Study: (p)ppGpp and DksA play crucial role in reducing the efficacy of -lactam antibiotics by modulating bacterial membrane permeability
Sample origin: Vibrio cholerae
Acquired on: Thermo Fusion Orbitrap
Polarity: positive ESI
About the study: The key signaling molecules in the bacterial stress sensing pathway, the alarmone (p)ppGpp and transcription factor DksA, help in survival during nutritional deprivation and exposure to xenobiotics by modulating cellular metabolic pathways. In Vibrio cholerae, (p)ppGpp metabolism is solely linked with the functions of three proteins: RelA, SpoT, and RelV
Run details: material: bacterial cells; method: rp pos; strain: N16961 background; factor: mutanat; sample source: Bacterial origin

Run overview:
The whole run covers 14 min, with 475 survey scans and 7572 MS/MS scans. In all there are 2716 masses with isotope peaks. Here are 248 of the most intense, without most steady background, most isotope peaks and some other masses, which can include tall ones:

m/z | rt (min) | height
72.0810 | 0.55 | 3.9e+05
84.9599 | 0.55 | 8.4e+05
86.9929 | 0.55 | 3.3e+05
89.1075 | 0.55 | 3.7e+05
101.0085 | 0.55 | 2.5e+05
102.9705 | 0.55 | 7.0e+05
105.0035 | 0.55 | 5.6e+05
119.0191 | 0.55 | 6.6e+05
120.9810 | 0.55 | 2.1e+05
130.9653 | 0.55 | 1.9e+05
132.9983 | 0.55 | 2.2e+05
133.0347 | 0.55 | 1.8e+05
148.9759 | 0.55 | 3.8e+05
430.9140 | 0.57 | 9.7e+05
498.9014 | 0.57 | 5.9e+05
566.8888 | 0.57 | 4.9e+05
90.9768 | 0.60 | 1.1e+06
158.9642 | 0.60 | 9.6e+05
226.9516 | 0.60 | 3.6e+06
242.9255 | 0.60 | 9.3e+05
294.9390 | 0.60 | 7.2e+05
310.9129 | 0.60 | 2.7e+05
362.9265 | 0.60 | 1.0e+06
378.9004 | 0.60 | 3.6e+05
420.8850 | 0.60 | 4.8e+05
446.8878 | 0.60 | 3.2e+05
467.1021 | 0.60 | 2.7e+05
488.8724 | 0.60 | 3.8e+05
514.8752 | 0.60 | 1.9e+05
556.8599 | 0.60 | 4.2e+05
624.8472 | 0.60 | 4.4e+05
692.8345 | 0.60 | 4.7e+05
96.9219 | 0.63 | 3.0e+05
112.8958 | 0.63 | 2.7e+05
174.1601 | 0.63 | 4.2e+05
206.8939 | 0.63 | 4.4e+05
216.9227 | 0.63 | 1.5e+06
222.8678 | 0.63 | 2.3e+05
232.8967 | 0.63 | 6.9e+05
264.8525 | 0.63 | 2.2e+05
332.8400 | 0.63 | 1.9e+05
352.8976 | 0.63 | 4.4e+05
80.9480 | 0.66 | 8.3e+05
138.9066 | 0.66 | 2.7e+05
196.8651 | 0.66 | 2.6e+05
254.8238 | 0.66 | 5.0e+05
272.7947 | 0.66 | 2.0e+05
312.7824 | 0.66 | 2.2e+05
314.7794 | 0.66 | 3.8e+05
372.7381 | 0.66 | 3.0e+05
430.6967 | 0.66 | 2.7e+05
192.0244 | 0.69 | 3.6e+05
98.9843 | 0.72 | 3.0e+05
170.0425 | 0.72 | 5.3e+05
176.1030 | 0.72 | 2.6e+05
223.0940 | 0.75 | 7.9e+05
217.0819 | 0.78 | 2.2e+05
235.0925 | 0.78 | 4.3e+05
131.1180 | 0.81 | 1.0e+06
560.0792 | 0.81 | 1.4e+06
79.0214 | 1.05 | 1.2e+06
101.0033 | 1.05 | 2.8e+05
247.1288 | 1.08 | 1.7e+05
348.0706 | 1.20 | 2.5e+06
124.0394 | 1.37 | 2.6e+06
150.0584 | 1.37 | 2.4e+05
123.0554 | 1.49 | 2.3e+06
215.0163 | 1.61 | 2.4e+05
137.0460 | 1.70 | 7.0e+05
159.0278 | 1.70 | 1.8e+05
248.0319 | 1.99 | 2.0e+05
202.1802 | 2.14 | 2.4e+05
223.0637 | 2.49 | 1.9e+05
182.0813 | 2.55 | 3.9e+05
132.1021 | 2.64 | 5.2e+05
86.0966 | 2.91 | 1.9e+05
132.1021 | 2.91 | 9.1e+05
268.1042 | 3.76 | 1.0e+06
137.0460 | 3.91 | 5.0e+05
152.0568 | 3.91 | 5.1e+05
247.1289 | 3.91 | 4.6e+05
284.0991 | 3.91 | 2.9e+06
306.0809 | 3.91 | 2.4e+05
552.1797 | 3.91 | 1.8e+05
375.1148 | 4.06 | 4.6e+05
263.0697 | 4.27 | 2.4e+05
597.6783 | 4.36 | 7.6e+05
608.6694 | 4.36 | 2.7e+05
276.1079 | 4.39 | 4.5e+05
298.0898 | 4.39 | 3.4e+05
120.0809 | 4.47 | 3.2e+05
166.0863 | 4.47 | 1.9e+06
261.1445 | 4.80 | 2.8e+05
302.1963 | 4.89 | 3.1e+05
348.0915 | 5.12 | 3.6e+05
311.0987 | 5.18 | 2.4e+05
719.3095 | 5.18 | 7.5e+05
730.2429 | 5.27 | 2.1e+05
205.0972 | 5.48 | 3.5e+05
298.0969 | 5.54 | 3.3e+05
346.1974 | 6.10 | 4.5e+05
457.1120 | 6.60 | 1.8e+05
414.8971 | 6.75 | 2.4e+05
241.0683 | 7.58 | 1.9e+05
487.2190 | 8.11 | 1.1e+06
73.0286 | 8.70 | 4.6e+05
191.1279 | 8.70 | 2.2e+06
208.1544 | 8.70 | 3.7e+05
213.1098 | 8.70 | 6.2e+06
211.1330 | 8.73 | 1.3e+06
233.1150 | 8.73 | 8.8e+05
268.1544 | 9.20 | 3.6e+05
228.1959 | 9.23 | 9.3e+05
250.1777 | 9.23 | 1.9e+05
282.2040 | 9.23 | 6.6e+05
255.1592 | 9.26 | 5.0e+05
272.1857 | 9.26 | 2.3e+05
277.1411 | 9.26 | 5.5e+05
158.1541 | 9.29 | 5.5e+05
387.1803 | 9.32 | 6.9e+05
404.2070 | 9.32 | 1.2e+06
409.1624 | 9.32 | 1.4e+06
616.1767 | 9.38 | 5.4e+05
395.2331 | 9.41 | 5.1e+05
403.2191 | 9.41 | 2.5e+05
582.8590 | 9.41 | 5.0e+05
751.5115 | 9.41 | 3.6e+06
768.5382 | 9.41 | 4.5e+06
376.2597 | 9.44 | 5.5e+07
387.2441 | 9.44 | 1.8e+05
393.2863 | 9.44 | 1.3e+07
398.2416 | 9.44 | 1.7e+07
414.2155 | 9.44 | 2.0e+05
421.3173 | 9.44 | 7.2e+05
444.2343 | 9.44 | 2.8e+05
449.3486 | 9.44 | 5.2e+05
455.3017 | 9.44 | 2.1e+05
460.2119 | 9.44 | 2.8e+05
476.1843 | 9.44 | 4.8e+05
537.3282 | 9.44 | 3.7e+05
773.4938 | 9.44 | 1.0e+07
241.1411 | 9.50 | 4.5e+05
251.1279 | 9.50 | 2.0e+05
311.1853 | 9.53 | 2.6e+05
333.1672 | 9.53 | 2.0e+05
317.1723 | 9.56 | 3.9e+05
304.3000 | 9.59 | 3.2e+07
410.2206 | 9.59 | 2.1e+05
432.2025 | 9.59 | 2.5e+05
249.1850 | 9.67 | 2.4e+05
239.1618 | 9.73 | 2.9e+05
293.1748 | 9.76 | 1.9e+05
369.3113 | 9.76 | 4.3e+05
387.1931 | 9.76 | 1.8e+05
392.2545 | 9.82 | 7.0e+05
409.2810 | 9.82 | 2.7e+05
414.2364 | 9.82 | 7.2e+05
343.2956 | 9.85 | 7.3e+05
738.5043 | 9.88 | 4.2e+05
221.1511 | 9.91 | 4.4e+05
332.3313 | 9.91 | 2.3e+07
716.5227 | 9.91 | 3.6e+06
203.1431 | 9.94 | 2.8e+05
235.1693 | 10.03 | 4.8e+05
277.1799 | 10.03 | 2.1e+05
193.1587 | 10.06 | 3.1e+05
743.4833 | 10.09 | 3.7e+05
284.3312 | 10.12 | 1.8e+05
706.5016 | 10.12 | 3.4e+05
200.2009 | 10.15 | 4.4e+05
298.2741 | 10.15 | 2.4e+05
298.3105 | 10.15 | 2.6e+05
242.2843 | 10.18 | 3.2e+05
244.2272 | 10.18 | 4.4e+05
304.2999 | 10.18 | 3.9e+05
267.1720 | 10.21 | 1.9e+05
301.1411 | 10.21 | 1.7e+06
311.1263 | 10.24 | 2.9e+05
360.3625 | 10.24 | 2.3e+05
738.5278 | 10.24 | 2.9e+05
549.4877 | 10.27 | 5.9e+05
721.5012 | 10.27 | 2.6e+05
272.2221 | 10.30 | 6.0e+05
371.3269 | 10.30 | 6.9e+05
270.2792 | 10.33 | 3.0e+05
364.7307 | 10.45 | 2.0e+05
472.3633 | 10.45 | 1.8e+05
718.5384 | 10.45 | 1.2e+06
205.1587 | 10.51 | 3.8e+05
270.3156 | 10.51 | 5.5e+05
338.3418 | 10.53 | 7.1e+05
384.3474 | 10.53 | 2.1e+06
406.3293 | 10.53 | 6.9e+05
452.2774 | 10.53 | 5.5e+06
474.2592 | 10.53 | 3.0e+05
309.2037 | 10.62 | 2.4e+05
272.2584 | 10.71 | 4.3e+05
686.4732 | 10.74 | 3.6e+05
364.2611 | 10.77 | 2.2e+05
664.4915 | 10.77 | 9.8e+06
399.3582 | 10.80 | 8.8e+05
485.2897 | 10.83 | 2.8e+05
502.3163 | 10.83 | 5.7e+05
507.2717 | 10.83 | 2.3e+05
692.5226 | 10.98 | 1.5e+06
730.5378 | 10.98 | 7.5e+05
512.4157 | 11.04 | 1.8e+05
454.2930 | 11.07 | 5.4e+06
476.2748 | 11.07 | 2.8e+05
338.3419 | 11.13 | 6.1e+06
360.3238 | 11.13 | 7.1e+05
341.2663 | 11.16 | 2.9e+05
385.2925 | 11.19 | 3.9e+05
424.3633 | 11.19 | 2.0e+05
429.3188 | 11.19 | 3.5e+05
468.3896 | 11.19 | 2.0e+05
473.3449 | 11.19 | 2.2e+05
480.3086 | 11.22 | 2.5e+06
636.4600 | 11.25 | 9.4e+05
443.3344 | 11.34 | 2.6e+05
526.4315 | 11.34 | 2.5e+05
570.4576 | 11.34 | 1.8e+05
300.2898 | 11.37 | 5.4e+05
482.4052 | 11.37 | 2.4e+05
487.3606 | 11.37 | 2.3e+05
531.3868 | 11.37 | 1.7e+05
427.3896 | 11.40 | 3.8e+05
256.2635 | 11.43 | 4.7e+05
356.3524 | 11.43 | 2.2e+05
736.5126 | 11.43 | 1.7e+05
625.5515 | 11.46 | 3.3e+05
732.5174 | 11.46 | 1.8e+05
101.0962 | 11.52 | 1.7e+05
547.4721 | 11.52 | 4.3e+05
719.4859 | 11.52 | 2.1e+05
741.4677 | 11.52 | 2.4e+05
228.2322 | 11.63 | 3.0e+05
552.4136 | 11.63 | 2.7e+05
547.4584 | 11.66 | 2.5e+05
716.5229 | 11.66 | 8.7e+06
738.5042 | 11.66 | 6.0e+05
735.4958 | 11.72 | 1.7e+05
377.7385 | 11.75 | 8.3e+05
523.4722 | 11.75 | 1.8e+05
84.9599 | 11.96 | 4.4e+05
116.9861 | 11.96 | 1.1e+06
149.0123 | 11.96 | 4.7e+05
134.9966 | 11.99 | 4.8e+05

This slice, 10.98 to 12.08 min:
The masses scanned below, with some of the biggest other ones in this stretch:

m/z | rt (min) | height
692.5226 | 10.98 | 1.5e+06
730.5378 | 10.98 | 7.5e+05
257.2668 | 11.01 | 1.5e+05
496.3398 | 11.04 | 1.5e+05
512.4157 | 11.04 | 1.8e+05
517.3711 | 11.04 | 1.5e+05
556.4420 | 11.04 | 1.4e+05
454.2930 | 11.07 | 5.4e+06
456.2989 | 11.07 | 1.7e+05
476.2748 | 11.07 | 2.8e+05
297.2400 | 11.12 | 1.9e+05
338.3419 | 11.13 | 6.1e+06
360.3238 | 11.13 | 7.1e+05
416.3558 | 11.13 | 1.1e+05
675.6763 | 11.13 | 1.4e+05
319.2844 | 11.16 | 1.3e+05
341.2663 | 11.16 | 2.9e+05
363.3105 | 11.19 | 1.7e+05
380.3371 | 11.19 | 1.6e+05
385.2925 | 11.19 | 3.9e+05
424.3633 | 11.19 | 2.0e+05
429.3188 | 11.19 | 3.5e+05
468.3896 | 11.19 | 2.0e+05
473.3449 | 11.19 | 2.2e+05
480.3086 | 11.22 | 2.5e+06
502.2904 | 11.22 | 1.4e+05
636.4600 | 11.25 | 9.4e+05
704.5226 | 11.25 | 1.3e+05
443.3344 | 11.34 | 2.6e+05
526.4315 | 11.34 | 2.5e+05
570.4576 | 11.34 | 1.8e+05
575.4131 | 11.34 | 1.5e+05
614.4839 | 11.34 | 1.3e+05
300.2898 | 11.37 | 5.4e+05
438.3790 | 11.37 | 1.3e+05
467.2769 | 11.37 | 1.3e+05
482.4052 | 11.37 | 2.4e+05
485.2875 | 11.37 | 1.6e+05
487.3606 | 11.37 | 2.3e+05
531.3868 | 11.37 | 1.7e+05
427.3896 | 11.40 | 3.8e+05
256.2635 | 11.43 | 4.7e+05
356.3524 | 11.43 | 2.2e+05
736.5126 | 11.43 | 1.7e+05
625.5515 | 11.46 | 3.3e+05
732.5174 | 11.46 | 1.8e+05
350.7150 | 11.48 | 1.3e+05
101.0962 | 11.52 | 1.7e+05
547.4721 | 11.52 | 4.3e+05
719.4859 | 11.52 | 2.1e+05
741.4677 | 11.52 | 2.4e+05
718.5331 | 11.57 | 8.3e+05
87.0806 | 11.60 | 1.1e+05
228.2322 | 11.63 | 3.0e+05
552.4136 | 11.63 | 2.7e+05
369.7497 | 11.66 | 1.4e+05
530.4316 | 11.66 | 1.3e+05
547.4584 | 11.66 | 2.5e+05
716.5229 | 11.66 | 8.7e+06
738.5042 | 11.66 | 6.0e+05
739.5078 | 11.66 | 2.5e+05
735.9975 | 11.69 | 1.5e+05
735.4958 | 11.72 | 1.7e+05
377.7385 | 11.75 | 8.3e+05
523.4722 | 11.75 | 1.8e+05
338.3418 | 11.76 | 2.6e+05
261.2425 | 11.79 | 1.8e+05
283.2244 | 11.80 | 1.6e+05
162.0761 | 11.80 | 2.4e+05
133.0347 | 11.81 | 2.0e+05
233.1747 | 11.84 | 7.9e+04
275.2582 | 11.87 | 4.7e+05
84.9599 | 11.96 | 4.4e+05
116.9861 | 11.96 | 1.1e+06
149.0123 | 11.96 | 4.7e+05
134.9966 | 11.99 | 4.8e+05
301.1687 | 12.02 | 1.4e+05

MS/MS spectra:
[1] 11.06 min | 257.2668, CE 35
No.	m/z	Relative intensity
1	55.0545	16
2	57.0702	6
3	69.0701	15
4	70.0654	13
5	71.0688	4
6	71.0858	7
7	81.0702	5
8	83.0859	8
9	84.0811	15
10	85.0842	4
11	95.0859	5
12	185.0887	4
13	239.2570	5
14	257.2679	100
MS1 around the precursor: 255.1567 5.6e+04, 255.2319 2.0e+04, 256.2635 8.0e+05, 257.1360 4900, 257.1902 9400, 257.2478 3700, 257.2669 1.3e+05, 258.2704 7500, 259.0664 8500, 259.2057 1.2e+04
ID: Losses from the precursor: H2O to 239.2570. [M+H]+ of C16H33NO; a weak lead is N-tetradecylacetamide, CCCCCCCCCCCCCCNC(C)=O or something close to it. The selected precursor is its M+1 isotope peak.

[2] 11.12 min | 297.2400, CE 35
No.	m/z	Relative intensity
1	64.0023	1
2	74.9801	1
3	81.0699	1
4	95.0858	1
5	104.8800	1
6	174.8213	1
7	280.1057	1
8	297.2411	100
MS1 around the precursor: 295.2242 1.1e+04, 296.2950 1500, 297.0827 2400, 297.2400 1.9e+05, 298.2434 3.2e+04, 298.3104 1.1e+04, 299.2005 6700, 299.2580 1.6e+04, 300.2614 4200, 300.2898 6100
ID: Ion formula C16H34NaO3+; adduct and structure open. Another ion of the same compound would help confirm this.

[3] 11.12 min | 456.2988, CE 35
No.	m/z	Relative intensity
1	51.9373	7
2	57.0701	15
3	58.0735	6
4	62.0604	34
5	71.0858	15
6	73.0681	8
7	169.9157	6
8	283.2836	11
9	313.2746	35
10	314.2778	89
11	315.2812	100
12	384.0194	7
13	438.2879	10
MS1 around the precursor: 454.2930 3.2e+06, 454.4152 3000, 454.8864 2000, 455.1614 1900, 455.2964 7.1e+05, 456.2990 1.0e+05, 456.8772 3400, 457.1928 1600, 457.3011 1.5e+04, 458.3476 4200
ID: Losses from the precursor: C2H8NO4P to 315.2812. Low-mass fragments fit 71.0858 C5H11+, 62.0604 C2H8NO+, 57.0701 C4H9+.

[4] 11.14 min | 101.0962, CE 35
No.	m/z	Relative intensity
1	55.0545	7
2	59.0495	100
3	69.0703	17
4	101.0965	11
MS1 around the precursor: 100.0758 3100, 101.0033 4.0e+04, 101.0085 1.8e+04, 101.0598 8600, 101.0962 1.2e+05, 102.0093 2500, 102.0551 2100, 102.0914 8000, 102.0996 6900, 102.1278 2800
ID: Losses from the precursor: CH4O to 69.0703, C3H6 to 59.0495. Assigned ions: 69.0703 C5H9+, 59.0495 C3H7O+, 55.0545 C4H7+. Ion C6H13O+, likely [M+H]+ of C6H12O; structure open.

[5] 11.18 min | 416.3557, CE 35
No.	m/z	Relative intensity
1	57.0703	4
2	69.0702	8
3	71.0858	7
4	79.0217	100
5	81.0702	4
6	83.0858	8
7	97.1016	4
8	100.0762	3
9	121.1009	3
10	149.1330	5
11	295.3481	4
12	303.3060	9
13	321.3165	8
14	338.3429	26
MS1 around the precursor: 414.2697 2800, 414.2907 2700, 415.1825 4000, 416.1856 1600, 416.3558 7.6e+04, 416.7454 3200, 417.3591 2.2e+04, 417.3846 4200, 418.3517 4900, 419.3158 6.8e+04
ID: Candidate ion formulas, none certain: C24H50NO2S+, score 0.75. Top candidate: [M+H]+ of C24H49NO2S. Under C24H50NO2S+: assigned product ions: 338.3429 C22H44NO+, 79.0217 C2H7OS+.

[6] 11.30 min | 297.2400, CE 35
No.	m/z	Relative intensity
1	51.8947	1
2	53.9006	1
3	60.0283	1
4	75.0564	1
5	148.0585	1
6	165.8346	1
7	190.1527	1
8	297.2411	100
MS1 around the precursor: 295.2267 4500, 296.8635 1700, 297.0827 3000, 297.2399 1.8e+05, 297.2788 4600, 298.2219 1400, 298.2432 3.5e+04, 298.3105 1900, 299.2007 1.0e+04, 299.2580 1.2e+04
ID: Ion formula C16H34NaO3+; adduct and structure open. Another ion of the same compound would help confirm this.

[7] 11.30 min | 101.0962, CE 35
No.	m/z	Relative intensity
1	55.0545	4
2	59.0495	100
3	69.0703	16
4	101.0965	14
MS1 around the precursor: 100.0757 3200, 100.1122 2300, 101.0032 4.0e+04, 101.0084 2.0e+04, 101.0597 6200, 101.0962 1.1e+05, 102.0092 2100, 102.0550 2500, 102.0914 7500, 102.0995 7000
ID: Losses from the precursor: CH4O to 69.0703, C3H6 to 59.0495. Ion C6H13O+, likely [M+H]+ of C6H12O; structure open. Class: Organooxygen compounds.

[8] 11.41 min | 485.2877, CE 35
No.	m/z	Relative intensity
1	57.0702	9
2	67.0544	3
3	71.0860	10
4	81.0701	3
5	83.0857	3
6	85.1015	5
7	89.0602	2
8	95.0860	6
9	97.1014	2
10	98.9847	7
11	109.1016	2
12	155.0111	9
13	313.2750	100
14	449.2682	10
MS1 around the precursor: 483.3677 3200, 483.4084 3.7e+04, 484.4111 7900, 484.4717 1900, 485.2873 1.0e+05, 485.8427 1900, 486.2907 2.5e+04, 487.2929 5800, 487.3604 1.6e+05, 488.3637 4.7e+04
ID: Peaks explained: 449.2682 C22H42O7P+, 313.2750 C19H37O3+, 155.0111 C3H8O5P+, 109.1016 C8H13+. C22H45O9P, [M+H]+: LPG 16:0 or an isomer (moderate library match).

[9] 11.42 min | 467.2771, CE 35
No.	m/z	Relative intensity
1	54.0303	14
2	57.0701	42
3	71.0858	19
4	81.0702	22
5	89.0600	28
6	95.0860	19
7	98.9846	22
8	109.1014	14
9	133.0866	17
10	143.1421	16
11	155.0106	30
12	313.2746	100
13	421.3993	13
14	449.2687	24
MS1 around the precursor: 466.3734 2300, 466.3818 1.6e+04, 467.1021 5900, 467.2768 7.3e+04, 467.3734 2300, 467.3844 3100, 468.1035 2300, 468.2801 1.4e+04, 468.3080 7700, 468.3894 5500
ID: Comes out with scan 8, and the two masses fit one molecule, C22H45O9P, as [M+H]+ there and [M+H-H2O]+ here. The ion is then C22H44O8P+.

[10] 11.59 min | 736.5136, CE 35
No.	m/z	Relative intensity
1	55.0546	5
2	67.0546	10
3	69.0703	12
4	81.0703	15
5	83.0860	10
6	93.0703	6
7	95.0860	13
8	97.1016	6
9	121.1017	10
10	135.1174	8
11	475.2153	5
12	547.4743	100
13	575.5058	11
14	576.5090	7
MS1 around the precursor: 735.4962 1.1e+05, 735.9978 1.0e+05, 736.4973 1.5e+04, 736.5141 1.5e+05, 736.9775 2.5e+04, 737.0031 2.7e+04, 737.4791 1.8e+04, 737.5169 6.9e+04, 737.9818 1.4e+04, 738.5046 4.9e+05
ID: Fragments: 547.4743 C35H63O4+, 95.0860 C7H11+, 81.0703 C6H9+, 69.0703 C5H9+. Best ion formula, uncertain: C38H75NO10P+. The spectrum may be mixed.

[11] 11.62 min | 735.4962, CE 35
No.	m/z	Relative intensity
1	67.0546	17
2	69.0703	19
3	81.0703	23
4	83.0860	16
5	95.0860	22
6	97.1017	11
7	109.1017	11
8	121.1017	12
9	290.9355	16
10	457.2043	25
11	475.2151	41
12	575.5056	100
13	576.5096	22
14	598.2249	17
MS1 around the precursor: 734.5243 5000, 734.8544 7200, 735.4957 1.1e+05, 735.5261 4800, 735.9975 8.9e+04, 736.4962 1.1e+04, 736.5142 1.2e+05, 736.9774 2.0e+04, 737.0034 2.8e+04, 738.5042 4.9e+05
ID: Reads as multiply charged ion. Another ion of the same compound would help confirm this.

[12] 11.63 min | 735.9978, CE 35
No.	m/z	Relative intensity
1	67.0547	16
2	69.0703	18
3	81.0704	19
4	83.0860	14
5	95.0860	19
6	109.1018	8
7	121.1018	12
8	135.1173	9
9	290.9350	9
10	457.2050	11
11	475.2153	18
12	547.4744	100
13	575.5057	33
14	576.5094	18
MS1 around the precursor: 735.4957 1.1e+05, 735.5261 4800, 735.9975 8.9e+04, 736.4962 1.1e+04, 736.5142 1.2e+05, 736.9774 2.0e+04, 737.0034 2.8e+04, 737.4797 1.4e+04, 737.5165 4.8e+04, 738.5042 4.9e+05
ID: Low-mass fragments fit 95.0860 C7H11+, 83.0860 C6H11+, 81.0704 C6H9+, 69.0703 C5H9+, 67.0547 C5H7+. The spectrum may be mixed.

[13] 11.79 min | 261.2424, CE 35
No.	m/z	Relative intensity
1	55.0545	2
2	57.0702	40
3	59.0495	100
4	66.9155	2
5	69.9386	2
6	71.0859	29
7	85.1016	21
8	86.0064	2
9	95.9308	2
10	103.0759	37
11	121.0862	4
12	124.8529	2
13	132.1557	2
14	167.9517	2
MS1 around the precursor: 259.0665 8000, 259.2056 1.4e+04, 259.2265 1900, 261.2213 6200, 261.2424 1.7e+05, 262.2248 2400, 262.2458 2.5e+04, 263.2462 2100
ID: Assigned ions: 103.0759 C5H11O2+, 59.0495 C3H7O+, 57.0702 C4H9+. Ion C15H33O3+, likely [M+H]+ of C15H32O3; structure open.
Candidates for C15H32O3 [M+H]+, with the chance of each:
  0.45 1-[2-(2-methoxyethoxy)ethoxy]decane, CCCCCCCCCCOCCOCCOC
  0.55 none of these

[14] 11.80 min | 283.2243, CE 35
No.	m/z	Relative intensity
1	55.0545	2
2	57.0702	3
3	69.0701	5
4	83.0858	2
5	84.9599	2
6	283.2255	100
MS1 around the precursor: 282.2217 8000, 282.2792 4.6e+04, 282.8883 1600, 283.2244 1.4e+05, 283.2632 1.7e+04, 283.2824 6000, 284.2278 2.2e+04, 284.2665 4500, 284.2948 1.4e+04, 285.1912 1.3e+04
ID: Ion C15H32NaO3+, likely [M+Na]+ of C15H32O3; structure open. Another ion of the same compound would help confirm this.

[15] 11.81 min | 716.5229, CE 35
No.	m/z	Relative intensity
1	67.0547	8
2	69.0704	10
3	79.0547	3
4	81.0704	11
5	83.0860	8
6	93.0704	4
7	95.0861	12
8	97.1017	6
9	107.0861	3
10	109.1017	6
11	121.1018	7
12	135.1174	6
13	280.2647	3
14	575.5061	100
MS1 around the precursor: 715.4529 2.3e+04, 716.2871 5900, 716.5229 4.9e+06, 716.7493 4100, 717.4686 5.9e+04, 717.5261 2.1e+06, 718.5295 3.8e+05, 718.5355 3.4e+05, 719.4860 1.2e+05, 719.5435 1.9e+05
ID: Fragment formulas: 575.5061 C37H67O4+, 95.0861 C7H11+. phosphatidylethanolamine; PE 34:2; C39H74NO8P; [M+H]+. Sum composition; the individual chains are not resolved.

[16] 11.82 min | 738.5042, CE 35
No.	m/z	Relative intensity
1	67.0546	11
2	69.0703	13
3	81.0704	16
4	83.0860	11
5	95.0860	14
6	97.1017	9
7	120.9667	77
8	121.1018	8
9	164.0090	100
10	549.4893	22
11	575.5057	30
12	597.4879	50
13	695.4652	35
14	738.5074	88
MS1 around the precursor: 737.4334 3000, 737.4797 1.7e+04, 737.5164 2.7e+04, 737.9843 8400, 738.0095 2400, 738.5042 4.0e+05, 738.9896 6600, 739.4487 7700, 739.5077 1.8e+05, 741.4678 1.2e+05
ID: Comes out with scan 15, and the two masses fit one molecule, C39H74NO8P, as [M+H]+ there and [M+Na]+ here. So this ion is probably C39H74NNaO8P+.

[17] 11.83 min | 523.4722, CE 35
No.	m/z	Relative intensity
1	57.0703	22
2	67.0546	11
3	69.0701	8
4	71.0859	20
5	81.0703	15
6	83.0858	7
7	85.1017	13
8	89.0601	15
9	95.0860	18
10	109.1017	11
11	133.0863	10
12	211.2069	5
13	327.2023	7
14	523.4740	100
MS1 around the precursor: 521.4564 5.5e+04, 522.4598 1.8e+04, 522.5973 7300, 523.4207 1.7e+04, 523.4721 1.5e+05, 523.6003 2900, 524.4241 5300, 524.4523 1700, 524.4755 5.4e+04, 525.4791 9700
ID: Fragments: 95.0860 C7H11+, 85.1017 C6H13+, 81.0703 C6H9+, 71.0859 C5H11+, 67.0546 C5H7+, 57.0703 C4H9+. Ion C33H63O4+, likely [M+H-H2O]+ of C33H64O5; structure open.

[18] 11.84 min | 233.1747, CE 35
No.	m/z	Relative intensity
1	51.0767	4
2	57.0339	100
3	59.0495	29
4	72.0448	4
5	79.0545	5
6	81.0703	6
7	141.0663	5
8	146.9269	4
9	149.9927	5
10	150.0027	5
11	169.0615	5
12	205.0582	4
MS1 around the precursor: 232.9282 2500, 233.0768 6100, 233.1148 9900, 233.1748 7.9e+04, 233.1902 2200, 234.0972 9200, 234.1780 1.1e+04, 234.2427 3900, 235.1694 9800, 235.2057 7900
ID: Peaks explained: 81.0703 C6H9+, 59.0495 C3H7O+, 57.0339 C3H5O+. Ion formula C12H25O4+; adduct and structure open.
Candidates, with the chance of each:
  0.05 C=CCOCC(C)OCC(C)OCC(C)O as [M+H]+
  0.05 Tetrapropylene glycol, CC(O)COC(C)COC(C)COC(C)CO as [M+H-H2O]+
  0.90 none of these

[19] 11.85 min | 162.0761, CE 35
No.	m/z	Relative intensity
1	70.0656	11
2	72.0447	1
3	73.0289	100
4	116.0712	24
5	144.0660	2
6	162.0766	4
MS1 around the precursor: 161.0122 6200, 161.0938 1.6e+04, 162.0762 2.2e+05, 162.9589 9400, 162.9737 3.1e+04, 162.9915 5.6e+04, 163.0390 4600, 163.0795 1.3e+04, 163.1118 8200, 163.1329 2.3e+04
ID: Fragments: 116.0712 C5H10NO2+, 73.0289 C3H5O2+, 70.0656 C4H8N+. Ion formula C6H12NO4+; adduct and structure open.

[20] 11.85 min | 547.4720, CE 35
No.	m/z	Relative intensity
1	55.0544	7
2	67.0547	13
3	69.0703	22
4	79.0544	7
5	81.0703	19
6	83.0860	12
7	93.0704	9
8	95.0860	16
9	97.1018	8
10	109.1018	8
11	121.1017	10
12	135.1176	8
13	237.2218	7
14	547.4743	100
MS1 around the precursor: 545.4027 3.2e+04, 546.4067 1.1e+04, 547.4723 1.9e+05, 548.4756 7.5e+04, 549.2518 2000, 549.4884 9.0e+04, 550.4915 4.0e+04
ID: Assigned ions: 81.0703 C6H9+, 69.0703 C5H9+. Ion formula C35H63O4+; adduct and structure open.

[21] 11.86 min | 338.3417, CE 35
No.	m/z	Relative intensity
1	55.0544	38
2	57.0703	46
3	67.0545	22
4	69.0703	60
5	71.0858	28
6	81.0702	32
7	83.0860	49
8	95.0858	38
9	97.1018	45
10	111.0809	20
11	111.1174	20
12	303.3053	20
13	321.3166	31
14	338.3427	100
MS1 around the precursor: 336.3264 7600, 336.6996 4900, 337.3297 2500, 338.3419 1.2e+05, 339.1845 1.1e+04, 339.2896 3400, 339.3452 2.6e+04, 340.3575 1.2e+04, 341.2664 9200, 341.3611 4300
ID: Assigned product ions: 97.1018 C7H13+, 95.0858 C7H11+, 83.0860 C6H11+, 69.0703 C5H9+, 57.0703 C4H9+, 55.0544 C4H7+. [M+H]+ of C22H43NO. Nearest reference: FA 22:1 amide; the fit is partial. Double-bond position and branching are not determined.

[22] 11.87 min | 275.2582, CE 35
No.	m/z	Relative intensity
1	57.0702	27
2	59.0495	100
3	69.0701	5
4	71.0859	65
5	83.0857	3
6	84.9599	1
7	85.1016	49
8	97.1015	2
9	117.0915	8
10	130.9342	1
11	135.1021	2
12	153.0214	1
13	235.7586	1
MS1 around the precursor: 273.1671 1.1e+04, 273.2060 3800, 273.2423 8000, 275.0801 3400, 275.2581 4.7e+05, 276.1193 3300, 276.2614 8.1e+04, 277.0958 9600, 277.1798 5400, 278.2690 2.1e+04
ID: Fragment formulas: 85.1016 C6H13+, 71.0859 C5H11+, 59.0495 C3H7O+. Ion C16H35O3+, likely [M+H]+ of C16H34O3; structure open.
Candidates for C16H34O3 [M+H]+, with the chance of each:
  0.11 1-(1-decoxypropan-2-yloxy)propan-2-ol, CCCCCCCCCCOCC(C)OCC(C)O
  0.08 CC(C)CCCC(C)CCOCC(C)OCC(C)O (in silico)
  0.81 none of these

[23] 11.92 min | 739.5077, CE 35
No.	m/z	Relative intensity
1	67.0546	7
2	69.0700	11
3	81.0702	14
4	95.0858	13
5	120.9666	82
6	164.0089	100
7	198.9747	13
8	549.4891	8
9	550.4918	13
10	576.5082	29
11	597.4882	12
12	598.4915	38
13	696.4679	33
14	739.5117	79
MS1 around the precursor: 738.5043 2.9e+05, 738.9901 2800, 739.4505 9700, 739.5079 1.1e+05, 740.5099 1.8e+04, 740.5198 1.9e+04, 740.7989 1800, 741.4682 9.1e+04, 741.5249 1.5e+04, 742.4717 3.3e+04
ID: Losses from the precursor: C2H8NO4P to 598.4915. Best ion formula, uncertain: C39H74NNaO8P+. The selected precursor is its M+1 isotope peak.

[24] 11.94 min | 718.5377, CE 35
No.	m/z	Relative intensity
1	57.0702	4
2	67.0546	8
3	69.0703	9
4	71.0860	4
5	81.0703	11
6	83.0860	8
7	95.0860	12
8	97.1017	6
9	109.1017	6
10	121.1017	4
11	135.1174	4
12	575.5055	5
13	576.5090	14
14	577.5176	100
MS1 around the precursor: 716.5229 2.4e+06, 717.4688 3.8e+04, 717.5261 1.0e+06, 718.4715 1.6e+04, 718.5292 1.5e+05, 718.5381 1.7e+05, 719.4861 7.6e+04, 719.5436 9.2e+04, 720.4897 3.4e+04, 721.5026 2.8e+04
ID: Peaks explained: 95.0860 C7H11+, 81.0703 C6H9+. Ion formula C39H77NO8P+; adduct and structure open.

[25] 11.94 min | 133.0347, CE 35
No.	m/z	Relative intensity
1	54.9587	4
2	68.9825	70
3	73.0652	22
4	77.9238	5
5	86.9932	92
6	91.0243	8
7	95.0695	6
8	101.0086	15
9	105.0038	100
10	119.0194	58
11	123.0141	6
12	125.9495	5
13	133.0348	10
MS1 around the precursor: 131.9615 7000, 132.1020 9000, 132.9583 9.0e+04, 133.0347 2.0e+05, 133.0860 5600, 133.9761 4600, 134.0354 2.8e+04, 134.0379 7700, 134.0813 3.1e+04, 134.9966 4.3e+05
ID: Reads as magnesium adduct ion (MgC3H9O4+).

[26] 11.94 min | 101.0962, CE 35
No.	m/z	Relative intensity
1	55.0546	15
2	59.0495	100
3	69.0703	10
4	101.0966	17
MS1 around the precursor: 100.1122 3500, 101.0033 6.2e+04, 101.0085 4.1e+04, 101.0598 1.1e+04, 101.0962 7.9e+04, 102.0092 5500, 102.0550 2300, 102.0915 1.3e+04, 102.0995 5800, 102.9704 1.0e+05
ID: Losses from the precursor: C3H6 to 59.0495. Fragment formulas: 69.0703 C5H9+, 59.0495 C3H7O+, 55.0546 C4H7+. Ion C6H13O+, likely [M+H]+ of C6H12O; structure open. The spectrum may be mixed.

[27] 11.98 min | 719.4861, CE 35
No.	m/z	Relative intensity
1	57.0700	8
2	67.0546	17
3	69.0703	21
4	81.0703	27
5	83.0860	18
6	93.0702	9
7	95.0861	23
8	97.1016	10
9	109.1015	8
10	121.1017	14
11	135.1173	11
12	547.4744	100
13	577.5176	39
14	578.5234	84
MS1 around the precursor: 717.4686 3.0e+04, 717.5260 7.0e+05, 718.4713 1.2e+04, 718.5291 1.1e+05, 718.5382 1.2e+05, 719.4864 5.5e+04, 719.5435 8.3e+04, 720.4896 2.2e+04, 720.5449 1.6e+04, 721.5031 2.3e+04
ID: This mass peaks at the same time as that of scan 10, and the two masses fit one molecule, C38H71O10P, as [M+NH4]+ there and [M+H]+ here. So this ion is probably C38H72O10P+.

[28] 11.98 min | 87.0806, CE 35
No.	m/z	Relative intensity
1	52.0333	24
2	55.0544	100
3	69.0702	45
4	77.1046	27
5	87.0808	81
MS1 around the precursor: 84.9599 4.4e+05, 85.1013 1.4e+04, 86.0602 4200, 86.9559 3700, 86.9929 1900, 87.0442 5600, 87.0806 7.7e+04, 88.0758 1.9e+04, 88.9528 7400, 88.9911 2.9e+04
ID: Losses from the precursor: H2O to 69.0702, CH4O to 55.0544. Ion C5H11O+, likely [M+H]+ of C5H10O; structure open.
Candidates for C5H10O [M+H]+, with the chance of each:
  0.34 2-Pentanone, CCCC(C)=O
  0.11 3-Pentanone, CCC(=O)CC
  0.05 Cyclopentanol, OC1CCCC1
  0.50 none of these

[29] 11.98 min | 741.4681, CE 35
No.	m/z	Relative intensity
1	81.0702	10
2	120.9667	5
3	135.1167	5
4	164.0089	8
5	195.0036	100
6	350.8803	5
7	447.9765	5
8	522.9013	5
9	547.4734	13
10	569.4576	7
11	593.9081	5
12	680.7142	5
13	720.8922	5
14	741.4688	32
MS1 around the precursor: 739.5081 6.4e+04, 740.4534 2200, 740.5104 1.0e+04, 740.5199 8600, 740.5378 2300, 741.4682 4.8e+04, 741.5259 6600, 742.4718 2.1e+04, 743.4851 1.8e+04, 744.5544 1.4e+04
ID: This mass peaks at the same time as that of scan 10, and together they fit one molecule, C38H71O10P, as [M+NH4]+ there and [M+Na]+ here. So this ion is probably C38H71NaO10P+.

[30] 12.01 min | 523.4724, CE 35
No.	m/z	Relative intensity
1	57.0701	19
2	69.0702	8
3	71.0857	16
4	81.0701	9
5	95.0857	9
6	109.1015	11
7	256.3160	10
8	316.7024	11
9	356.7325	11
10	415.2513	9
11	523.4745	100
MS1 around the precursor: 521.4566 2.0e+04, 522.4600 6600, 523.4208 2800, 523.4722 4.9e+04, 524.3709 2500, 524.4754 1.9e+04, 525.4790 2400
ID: Fragments: 71.0857 C5H11+, 57.0701 C4H9+. Best ion formula, uncertain: C33H63O4+.

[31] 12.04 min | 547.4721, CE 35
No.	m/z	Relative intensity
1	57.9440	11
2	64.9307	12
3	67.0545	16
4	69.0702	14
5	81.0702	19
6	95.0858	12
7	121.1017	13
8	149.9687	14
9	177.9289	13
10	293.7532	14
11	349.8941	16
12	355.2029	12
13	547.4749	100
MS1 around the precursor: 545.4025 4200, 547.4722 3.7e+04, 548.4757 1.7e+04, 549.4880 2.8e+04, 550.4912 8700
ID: Appears at about the same time as scan 29, which has this ion among its fragments, so it may be a piece broken off in the ion source. From this scan alone: Fragments: 121.1017 C9H13+, 81.0702 C6H9+, 69.0702 C5H9+, 67.0545 C5H7+. Best ion formula, uncertain: C35H63O4+.

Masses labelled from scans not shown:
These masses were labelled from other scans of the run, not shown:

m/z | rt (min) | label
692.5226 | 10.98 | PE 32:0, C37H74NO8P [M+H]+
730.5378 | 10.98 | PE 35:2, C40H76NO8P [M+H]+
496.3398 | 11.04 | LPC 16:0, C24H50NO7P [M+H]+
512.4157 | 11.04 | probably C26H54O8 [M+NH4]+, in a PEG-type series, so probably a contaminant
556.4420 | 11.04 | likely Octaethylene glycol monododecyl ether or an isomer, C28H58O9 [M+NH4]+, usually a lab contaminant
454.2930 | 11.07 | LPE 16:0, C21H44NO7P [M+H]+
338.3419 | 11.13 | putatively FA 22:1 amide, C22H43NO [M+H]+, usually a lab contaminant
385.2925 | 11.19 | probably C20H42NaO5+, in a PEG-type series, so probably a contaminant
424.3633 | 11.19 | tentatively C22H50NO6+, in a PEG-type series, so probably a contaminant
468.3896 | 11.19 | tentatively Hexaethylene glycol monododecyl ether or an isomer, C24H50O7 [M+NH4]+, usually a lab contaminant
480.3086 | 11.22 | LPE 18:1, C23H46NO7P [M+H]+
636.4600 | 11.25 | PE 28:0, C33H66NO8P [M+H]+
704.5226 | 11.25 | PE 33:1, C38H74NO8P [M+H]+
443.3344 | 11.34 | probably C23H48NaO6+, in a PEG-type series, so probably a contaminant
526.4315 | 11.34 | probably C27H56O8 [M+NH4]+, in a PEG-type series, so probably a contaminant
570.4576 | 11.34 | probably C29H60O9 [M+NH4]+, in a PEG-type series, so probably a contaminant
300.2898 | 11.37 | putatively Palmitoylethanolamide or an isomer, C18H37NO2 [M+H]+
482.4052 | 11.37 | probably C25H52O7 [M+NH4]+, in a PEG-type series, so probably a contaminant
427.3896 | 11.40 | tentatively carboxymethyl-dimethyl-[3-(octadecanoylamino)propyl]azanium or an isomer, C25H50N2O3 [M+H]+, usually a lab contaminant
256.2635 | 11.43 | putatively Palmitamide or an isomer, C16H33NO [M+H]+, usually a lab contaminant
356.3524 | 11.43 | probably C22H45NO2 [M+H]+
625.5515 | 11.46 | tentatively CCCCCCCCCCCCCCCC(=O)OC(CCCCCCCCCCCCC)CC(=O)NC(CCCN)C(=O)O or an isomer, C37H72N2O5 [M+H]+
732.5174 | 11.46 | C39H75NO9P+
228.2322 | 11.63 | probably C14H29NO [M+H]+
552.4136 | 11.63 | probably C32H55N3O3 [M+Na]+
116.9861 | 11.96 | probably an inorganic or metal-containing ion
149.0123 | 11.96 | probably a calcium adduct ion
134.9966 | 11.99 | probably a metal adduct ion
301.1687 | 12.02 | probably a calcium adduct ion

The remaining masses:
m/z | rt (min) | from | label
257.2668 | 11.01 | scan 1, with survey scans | probably an isotope peak of 256.2635
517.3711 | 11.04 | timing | probably [M+Na]+ of the molecule that gives 512.4157 (C26H54O8), in a PEG-type series, so probably a contaminant
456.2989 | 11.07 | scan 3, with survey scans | probably an isotope peak of 454.2930
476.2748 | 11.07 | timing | probably [M+Na]+ of the molecule that gives 454.2930 (LPE 16:0)
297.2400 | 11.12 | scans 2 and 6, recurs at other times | probably C16H34NaO3+ (perhaps background, or a peak's tail)
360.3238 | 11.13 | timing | probably [M+Na]+ of the molecule that gives 338.3419 (putatively FA 22:1 amide), usually a lab contaminant
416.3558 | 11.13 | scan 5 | unassigned
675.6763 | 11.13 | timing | probably [2M+H]+ of the molecule that gives 338.3419 (putatively FA 22:1 amide), usually a lab contaminant
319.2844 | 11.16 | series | likely an ethoxylated polymer, in a series with steps of C2H4O
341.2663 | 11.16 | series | likely an ethoxylated polymer, in a series with steps of C2H4O
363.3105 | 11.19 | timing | probably [M+H]+ of the molecule that gives 385.2925 (C20H42O5), in a PEG-type series, so probably a contaminant
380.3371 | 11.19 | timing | probably [M+NH4]+ of the molecule that gives 385.2925 (C20H42O5), in a PEG-type series, so probably a contaminant
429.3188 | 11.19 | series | likely an ethoxylated polymer, in a series with steps of C2H4O
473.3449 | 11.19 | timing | probably [M+Na]+ of the molecule that gives 468.3896 (tentatively Hexaethylene glycol monododecyl ether or an isomer), usually a lab contaminant
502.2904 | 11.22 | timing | probably [M+Na]+ of the molecule that gives 480.3086 (LPE 18:1)
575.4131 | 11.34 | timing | probably [M+Na]+ of the molecule that gives 570.4576 (C29H60O9), in a PEG-type series, so probably a contaminant
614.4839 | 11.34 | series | likely an ethoxylated polymer, in a series with steps of C2H4O
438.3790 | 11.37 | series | likely an ethoxylated polymer, in a series with steps of C2H4O
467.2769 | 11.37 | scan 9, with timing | probably [M+H-H2O]+ of the molecule that gives 485.2875 (tentatively LPG 16:0 or an isomer)
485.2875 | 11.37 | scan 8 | tentatively LPG 16:0 or an isomer, C22H45O9P [M+H]+
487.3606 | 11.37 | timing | probably [M+Na]+ of the molecule that gives 482.4052 (C25H52O7), in a PEG-type series, so probably a contaminant
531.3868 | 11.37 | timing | probably [M+Na]+ of the molecule that gives 526.4315 (C27H56O8), in a PEG-type series, so probably a contaminant
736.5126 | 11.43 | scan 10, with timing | probably [M+NH4]+ of the molecule that gives 741.4677 (C38H71O10P)
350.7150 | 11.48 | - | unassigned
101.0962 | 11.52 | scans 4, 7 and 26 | probably C6H12O [M+H]+
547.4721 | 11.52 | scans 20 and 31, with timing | C35H63O4+, probably an in-source fragment of the molecule that gives 741.4677 (C38H71O10P)
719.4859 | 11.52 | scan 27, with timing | probably [M+H]+ of the molecule that gives 741.4677 (C38H71O10P)
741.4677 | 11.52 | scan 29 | probably C38H71O10P [M+Na]+
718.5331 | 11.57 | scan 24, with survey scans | probably an isotope peak of 716.5229, and not the ion that its scan alone suggests
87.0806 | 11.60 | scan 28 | probably C5H10O [M+H]+
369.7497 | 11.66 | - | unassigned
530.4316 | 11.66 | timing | probably [M+H]+ of the molecule that gives 552.4136 (C32H55N3O3)
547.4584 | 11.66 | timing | probably [M+NH4]+ of the molecule that gives 552.4136 (C32H55N3O3)
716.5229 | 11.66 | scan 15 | PE 34:2, C39H74NO8P [M+H]+
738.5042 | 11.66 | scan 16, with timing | probably [M+Na]+ of the molecule that gives 716.5229 (PE 34:2)
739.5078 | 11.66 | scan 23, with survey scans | probably an isotope peak of 738.5042
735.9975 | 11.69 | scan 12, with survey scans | probably an isotope peak of 735.4958
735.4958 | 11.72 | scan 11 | probably a multiply charged ion
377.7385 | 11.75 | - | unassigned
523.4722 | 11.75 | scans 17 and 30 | probably C33H64O5 [M+H-H2O]+
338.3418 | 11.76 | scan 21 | tentatively FA 22:1 amide or an isomer, C22H43NO [M+H]+, usually a lab contaminant
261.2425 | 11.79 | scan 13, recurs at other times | probably C15H32O3 [M+H]+ (perhaps background, or a peak's tail)
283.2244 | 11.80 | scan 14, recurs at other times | probably C15H32O3 [M+Na]+ (perhaps background, or a peak's tail)
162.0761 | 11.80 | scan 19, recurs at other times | C6H12NO4+ (perhaps background, or a peak's tail)
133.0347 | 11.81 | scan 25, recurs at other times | probably a magnesium adduct ion (perhaps background, or a peak's tail)
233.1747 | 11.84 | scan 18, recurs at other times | C12H25O4+ (perhaps background, or a peak's tail)
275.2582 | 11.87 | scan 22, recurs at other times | probably C16H34O3 [M+H]+ (perhaps background, or a peak's tail)
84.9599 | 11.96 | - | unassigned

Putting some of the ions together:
- At 11.04 min, 2 masses probably come from one molecule, C26H54O8, in a PEG-type series, so probably a contaminant: 512.4157 [M+NH4]+ and 517.3711 [M+Na]+.
- At 11.07 min, 2 masses probably come from one molecule, LPE 16:0 (C21H44NO7P): 454.2930 [M+H]+ and 476.2748 [M+Na]+.
- At 11.13 min, 3 masses probably come from one molecule, putatively FA 22:1 amide (C22H43NO), usually a lab contaminant: 338.3419 [M+H]+, 360.3238 [M+Na]+ and 675.6763 [2M+H]+.
- At 11.19 min, 2 masses probably come from one molecule, tentatively Hexaethylene glycol monododecyl ether or an isomer (C24H50O7), usually a lab contaminant: 468.3896 [M+NH4]+ and 473.3449 [M+Na]+.
- At 11.19 min, 3 masses probably come from one molecule, C20H42O5, in a PEG-type series, so probably a contaminant: 385.2925 [M+Na]+, 363.3105 [M+H]+ and 380.3371 [M+NH4]+.
- At 11.22 min, 2 masses probably come from one molecule, LPE 18:1 (C23H46NO7P): 480.3086 [M+H]+ and 502.2904 [M+Na]+.
- At 11.34 min, 2 masses probably come from one molecule, C27H56O8, in a PEG-type series, so probably a contaminant: 526.4315 [M+NH4]+ and 531.3868 [M+Na]+.
- At 11.34 min, 2 masses probably come from one molecule, C29H60O9, in a PEG-type series, so probably a contaminant: 570.4576 [M+NH4]+ and 575.4131 [M+Na]+.
- At 11.37 min, 2 masses probably come from one molecule, tentatively LPG 16:0 or an isomer (C22H45O9P): 485.2875 [M+H]+ and 467.2769 [M+H-H2O]+.
- At 11.37 min, 2 masses probably come from one molecule, C25H52O7, in a PEG-type series, so probably a contaminant: 482.4052 [M+NH4]+ and 487.3606 [M+Na]+.
- At 11.52 min, 4 masses probably come from one molecule, C38H71O10P: 741.4677 [M+Na]+, 719.4859 [M+H]+, 736.5126 [M+NH4]+ and 547.4721 fragment.
- At 11.63 min, 3 masses probably come from one molecule, C32H55N3O3: 552.4136 [M+Na]+, 530.4316 [M+H]+ and 547.4584 [M+NH4]+.
- At 11.66 min, 2 masses probably come from one molecule, PE 34:2 (C39H74NO8P): 716.5229 [M+H]+ and 738.5042 [M+Na]+.